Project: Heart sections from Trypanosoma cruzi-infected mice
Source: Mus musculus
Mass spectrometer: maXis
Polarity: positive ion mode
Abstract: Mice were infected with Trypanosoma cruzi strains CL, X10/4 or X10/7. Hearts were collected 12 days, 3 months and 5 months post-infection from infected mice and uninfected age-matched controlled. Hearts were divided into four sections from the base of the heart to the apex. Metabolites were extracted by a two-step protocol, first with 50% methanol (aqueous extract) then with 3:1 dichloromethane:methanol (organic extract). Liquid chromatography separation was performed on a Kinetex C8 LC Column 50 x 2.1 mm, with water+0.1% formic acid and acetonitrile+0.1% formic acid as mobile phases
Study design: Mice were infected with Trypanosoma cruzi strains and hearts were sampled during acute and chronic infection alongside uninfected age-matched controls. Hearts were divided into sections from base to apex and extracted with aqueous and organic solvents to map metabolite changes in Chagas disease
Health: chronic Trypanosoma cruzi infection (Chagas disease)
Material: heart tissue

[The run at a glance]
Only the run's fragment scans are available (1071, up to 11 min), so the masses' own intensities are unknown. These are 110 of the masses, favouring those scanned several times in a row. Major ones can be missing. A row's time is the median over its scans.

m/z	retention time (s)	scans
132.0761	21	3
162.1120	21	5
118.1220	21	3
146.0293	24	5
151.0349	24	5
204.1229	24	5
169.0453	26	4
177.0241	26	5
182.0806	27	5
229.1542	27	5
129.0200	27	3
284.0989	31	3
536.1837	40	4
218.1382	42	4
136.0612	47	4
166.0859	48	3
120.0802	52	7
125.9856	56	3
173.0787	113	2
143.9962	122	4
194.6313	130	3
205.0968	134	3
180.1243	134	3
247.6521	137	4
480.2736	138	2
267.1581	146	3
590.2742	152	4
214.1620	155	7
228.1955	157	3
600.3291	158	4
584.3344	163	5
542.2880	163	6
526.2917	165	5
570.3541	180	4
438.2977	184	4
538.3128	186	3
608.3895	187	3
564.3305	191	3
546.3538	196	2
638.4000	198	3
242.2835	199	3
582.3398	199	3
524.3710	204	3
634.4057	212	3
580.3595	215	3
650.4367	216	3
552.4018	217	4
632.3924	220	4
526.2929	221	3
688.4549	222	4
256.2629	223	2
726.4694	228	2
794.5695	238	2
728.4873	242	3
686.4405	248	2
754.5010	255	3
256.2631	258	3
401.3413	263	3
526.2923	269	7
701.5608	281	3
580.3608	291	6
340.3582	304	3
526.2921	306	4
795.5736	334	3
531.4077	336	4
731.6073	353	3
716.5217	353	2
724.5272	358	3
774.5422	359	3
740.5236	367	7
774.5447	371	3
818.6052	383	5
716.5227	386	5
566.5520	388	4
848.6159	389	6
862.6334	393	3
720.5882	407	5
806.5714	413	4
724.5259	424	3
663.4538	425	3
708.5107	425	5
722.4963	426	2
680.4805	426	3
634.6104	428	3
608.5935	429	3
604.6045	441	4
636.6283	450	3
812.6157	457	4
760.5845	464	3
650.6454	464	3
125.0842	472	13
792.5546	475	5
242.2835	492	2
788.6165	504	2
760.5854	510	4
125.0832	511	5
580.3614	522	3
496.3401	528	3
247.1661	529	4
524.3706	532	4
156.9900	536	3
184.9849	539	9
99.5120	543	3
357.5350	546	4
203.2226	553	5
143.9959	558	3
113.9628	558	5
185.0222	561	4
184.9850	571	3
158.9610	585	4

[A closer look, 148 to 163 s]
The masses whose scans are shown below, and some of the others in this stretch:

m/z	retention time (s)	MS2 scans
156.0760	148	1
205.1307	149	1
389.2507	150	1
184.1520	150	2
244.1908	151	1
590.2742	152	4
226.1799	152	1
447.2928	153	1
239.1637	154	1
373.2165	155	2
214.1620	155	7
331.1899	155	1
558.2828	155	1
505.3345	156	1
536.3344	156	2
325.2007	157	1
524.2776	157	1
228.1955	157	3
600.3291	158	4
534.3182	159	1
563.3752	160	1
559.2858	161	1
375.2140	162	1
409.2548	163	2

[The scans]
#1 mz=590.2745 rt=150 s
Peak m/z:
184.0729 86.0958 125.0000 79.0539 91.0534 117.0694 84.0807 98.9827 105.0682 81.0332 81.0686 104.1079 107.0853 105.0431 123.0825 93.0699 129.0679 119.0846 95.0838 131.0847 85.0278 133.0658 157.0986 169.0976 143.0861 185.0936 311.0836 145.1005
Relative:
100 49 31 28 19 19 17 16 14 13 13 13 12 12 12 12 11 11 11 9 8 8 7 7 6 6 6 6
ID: By mass alone: 145.1005 C11H13+, 131.0847 C10H11+, 117.0694 C9H9+, 107.0853 C8H11+, 104.1079 C5H14NO+, 93.0699 C7H9+, 86.0958 C5H12N+, 84.0807 C5H10N+, 79.0539 C6H7+. Possible markers: 84.0807 (lysine or pipecolate immonium).

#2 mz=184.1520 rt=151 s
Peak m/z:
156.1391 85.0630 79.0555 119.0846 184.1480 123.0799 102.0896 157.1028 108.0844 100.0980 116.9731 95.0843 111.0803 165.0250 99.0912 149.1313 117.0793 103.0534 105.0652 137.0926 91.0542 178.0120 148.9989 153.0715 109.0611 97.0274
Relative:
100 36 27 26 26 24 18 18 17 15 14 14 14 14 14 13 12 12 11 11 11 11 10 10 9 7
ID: Unknown.

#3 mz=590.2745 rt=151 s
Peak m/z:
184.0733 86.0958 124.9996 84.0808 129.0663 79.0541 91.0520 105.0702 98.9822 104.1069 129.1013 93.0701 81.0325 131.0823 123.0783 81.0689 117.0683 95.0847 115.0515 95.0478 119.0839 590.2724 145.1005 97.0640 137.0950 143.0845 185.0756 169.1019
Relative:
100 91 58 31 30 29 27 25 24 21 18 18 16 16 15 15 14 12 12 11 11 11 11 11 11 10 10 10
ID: By mass alone: 145.1005 C11H13+, 105.0702 C8H9+, 104.1069 C5H14NO+, 93.0701 C7H9+, 86.0958 C5H12N+, 84.0808 C5H10N+, 79.0541 C6H7+. Possible markers: 104.1069 (choline), 84.0808 (lysine or pipecolate immonium).

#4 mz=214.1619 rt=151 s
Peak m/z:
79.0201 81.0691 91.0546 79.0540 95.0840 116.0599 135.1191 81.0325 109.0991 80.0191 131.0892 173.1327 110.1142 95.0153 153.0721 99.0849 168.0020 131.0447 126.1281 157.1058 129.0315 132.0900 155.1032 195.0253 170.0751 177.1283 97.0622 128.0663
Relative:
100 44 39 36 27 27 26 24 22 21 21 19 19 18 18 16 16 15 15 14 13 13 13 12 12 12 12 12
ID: By mass alone: 126.1281 C8H16N+.

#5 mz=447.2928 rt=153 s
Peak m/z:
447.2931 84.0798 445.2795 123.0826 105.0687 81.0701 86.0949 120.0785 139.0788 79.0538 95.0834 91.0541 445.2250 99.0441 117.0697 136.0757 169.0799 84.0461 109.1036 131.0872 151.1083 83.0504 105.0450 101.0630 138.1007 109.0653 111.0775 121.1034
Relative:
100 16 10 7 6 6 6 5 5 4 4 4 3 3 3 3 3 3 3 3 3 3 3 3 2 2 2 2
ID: By mass alone: 117.0697 C9H9+, 109.0653 C7H9O+, 91.0541 C7H7+, 86.0949 C5H12N+, 84.0798 C5H10N+, 81.0701 C6H9+, 79.0538 C6H7+. Possible markers: 91.0541 (benzyl or tropylium), 84.0798 (lysine or pipecolate immonium).

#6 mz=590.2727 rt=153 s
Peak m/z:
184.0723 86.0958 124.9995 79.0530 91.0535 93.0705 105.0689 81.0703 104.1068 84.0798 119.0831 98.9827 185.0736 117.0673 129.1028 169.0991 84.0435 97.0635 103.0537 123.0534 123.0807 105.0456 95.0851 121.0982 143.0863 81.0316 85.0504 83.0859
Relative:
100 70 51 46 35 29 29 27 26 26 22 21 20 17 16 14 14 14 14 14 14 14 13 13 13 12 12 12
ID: Tentative formulas, best first: C32H41NNaO8+, score 0.09. By mass alone: 129.1028 C6H13N2O+, 104.1068 C5H14NO+, 103.0537 C8H7+, 95.0851 C7H11+, 93.0705 C7H9+, 86.0958 C5H12N+, 84.0798 C5H10N+, 83.0859 C6H11+, 81.0703 C6H9+. Possible markers: 104.1068 (choline), 84.0798 (lysine or pipecolate immonium).

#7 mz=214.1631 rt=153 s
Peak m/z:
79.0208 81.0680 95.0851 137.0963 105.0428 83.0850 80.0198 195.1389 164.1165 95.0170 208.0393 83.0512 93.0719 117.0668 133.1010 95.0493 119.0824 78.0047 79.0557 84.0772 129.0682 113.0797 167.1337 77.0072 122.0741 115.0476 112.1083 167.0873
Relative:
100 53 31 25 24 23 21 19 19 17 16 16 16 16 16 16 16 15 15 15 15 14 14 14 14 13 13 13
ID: By mass alone: 95.0851 C7H11+, 83.0850 C6H11+.

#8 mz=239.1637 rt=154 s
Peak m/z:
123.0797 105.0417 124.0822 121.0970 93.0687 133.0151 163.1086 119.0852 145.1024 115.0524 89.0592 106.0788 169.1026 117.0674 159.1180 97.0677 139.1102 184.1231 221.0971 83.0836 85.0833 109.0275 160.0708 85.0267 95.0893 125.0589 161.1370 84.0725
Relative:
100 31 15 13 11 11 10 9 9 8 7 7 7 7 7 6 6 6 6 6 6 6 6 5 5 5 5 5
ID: Tentative composition C14H23O3+.
Fragment ions: 139.1102: C9H15O+; 125.0589: C7H9O2+; 123.0797: C8H11O+; 119.0852: C9H11+; 115.0524: C9H7+; 109.0275: C6H5O2+; 93.0687: C7H9+; 85.0267: C4H5O2+; 83.0836: C6H11+
Structure candidates for C14H22O3 [M+H]+, most likely first: laevinols H, CC(=O)C1C(O)CCC23OC2CCC(C)C13C (10%); 2-[(3S,4R)-4-methyl-2-oxo-3-(3-oxobutyl)cyclohexyl]propanal, CC(=O)CCC1C(=O)C(C(C)C=O)CCC1C (6%); CCOC(=O)C1OC12CC1(C(C)C)CC1C2C (6%); something else (78%)

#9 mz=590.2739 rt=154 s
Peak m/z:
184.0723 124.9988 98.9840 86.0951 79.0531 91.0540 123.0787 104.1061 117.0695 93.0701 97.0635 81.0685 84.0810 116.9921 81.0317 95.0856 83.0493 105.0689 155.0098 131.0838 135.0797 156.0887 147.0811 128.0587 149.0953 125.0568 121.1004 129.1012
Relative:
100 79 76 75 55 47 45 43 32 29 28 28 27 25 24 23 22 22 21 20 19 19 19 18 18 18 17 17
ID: By mass alone: 121.1004 C9H13+, 117.0695 C9H9+, 104.1061 C5H14NO+, 95.0856 C7H11+, 93.0701 C7H9+, 91.0540 C7H7+, 86.0951 C5H12N+, 84.0810 C5H10N+. Possible markers: 104.1061 (choline), 91.0540 (benzyl or tropylium), 84.0810 (lysine or pipecolate immonium).

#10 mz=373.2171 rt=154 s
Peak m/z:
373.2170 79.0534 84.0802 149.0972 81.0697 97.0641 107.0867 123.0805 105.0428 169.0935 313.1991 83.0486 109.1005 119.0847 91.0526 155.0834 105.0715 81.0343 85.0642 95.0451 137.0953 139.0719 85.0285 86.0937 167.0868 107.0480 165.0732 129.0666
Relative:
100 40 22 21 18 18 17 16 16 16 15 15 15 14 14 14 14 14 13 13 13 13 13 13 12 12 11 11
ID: By mass alone: 85.0285 C4H5O2+, 84.0802 C5H10N+, 81.0697 C6H9+, 81.0343 C5H5O+. Possible markers: 84.0802 (lysine or pipecolate immonium).

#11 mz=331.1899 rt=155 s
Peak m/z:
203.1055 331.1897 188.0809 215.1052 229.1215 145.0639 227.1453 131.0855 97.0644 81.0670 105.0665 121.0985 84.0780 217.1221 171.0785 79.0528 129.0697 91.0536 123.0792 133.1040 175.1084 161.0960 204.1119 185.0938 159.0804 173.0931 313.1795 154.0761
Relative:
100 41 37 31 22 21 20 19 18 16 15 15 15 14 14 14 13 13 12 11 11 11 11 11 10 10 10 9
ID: C20H27O4+; most likely C20H26O4 as [M+H]+. No structure assigned.
Fragment ions: 331.1897: C20H27O4+ (precursor); 313.1795: C20H25O3+ (loss of H2O); 229.1215: C15H17O2+; 217.1221: C14H17O2+; 215.1052: C14H15O2+; 203.1055: C13H15O2+; 185.0938: C13H13O+; 171.0785: C12H11O+; 161.0960: C11H13O+; 159.0804: C11H11O+; 145.0639: C10H9O+; 131.0855: C10H11+; 129.0697: C10H9+; 123.0792: C8H11O+; 97.0644: C6H9O+; 91.0536: C7H7+; 79.0528: C6H7+

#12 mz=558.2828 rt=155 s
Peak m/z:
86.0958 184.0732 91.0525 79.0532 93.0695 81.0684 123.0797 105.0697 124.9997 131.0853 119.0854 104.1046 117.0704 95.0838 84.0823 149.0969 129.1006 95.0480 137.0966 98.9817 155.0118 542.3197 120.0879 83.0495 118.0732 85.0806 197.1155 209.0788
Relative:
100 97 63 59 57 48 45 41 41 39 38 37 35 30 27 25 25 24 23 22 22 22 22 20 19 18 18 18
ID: By mass alone: 137.0966 C9H13O+, 131.0853 C10H11+, 119.0854 C9H11+, 105.0697 C8H9+, 93.0695 C7H9+, 86.0958 C5H12N+.

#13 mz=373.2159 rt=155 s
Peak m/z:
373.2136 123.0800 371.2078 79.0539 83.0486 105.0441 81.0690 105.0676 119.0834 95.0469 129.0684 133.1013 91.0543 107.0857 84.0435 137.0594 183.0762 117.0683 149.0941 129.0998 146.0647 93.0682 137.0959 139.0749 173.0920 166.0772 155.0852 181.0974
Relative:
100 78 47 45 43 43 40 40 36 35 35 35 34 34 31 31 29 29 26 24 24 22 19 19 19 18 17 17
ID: By mass alone: 155.0852 C12H11+, 133.1013 C10H13+, 107.0857 C8H11+, 91.0543 C7H7+, 79.0539 C6H7+. Possible markers: 91.0543 (benzyl or tropylium).

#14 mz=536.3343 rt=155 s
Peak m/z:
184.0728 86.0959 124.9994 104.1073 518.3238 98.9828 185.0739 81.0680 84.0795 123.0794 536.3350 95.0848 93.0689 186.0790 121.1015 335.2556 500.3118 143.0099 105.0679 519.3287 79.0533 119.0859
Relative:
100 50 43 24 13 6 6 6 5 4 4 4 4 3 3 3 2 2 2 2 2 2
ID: C26H51NO8P+; most likely C26H50NO8P as [M+H]+. No structure assigned. Class: Glycerophospholipids.
Fragment ions: 536.3350: C26H51NO8P+ (precursor); 518.3238: C26H49NO7P+ (loss of H2O); 123.0794: C8H11O+; 104.1073: C5H14NO+; 98.9828: H4O4P+; 86.0959: C5H12N+; 84.0795: C5H10N+; 81.0680: C6H9+

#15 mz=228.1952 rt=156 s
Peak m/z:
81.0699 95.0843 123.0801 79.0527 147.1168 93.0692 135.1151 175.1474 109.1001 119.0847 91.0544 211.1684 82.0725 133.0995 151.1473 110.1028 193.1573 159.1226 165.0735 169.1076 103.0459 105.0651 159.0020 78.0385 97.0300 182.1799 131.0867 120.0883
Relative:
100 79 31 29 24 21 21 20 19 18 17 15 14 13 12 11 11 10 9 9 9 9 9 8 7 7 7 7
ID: C13H26NO2+; most likely C13H22O2 as [M+NH4]+. No structure assigned.
Fragment ions: 211.1684: C13H23O2+ (loss of NH3); 193.1573: C13H21O+ (loss of H2O + NH3); 175.1474: C13H19+ (loss of 2 H2O + NH3); 151.1473: C11H19+ (loss of C2H7NO2); 147.1168: C11H15+; 135.1151: C10H15+; 133.0995: C10H13+; 123.0801: C8H11O+; 119.0847: C9H11+; 109.1001: C8H13+; 95.0843: C7H11+; 93.0692: C7H9+; 91.0544: C7H7+; 81.0699: C6H9+; 79.0527: C6H7+

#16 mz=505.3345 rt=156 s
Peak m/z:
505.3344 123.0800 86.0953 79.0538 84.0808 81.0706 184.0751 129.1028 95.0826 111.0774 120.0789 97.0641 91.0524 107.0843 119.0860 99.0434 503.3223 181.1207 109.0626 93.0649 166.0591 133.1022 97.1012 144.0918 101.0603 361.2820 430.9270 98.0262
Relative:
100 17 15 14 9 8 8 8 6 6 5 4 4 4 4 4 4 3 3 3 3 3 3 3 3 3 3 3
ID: By mass alone: 129.1028 C6H13N2O+, 101.0603 C5H9O2+, 97.1012 C7H13+, 86.0953 C5H12N+, 84.0808 C5H10N+, 81.0706 C6H9+, 79.0538 C6H7+. Possible markers: 84.0808 (lysine or pipecolate immonium).

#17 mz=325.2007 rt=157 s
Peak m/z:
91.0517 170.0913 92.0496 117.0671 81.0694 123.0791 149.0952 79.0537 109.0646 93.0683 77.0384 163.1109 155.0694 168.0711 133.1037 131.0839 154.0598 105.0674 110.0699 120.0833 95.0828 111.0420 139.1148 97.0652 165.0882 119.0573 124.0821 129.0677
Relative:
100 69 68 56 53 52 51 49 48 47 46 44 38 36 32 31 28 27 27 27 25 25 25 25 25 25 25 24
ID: By mass alone: 92.0496 C6H6N+, 81.0694 C6H9+, 77.0384 C6H5+.

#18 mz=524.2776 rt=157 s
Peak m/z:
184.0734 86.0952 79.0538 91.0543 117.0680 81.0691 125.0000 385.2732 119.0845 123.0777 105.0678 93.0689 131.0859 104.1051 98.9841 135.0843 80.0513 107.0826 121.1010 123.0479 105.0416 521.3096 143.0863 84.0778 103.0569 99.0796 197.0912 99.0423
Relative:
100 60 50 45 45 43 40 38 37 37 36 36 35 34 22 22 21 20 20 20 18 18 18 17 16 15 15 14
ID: By mass alone: 121.1010 C9H13+, 104.1051 C5H14NO+, 91.0543 C7H7+, 86.0952 C5H12N+, 79.0538 C6H7+. Possible markers: 104.1051 (choline), 91.0543 (benzyl or tropylium).

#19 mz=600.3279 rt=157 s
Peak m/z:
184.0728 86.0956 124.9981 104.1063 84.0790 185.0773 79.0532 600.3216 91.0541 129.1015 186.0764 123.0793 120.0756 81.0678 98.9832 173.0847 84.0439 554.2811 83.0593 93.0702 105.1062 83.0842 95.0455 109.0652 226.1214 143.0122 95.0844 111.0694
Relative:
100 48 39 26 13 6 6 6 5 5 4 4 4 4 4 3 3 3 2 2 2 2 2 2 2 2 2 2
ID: The ion is C30H51NO9P+. Class: Glycerophospholipids.
Fragment ions: 600.3216: C30H51NO9P+ (precursor); 123.0793: C8H11O+; 104.1063: C5H14NO+; 91.0541: C7H7+; 86.0956: C5H12N+; 84.0790: C5H10N+; 79.0532: C6H7+

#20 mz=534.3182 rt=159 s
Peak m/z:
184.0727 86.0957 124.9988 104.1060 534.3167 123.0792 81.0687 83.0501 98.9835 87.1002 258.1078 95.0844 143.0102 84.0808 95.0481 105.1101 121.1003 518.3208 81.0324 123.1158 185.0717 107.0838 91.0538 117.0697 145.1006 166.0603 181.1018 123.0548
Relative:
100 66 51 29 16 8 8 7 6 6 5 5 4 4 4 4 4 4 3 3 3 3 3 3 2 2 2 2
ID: Tentatively the lipid PC 18:2 (C26H48NO8P, [M+H]+).
Fragment ions: 534.3167: C26H49NO8P+ (precursor); 258.1078: C8H21NO6P+; 143.0102: C2H8O5P+; 123.0792: C8H11O+; 104.1060: C5H14NO+; 98.9835: H4O4P+; 95.0844: C7H11+; 95.0481: C6H7O+; 86.0957: C5H12N+; 84.0808: C5H10N+; 83.0501: C5H7O+; 81.0687: C6H9+

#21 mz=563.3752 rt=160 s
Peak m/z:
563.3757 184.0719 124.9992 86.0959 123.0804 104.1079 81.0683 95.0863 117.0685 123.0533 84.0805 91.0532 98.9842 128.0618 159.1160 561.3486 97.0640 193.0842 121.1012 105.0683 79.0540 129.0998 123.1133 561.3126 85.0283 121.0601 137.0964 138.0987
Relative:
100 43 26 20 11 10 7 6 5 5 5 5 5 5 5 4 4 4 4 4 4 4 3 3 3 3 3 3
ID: By mass alone: 159.1160 C12H15+, 137.0964 C9H13O+, 121.1012 C9H13+, 104.1079 C5H14NO+, 95.0863 C7H11+, 86.0959 C5H12N+, 85.0283 C4H5O2+, 84.0805 C5H10N+, 79.0540 C6H7+. Possible markers: 104.1079 (choline).

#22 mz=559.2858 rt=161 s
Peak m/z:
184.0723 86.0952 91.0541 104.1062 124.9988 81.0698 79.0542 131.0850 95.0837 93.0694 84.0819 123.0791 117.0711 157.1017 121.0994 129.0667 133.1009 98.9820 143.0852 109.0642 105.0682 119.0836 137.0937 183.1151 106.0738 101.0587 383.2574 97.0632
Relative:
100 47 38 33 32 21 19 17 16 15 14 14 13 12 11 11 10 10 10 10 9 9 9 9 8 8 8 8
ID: By mass alone: 143.0852 C11H11+, 133.1009 C10H13+, 131.0850 C10H11+, 104.1062 C5H14NO+, 93.0694 C7H9+, 91.0541 C7H7+, 86.0952 C5H12N+, 81.0698 C6H9+, 79.0542 C6H7+. Possible markers: 104.1062 (choline), 91.0541 (benzyl or tropylium).

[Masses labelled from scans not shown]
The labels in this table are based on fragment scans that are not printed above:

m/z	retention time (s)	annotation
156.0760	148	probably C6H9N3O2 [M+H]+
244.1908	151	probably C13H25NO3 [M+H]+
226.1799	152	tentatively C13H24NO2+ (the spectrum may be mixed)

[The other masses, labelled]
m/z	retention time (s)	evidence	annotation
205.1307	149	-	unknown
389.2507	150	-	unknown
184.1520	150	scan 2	unknown
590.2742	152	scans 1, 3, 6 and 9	unknown
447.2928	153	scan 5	unknown
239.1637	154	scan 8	tentatively C14H23O3+
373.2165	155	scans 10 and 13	unknown
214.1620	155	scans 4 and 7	unknown
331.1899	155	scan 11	probably C20H26O4 [M+H]+
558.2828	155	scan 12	unknown
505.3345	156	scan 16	unknown
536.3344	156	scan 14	probably C26H50NO8P [M+H]+
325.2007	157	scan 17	unknown
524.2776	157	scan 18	unknown
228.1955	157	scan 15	probably C13H22O2 [M+NH4]+
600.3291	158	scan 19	C30H51NO9P+
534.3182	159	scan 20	tentatively PC 18:2, C26H48NO8P [M+H]+
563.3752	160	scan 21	unknown
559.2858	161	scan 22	unknown
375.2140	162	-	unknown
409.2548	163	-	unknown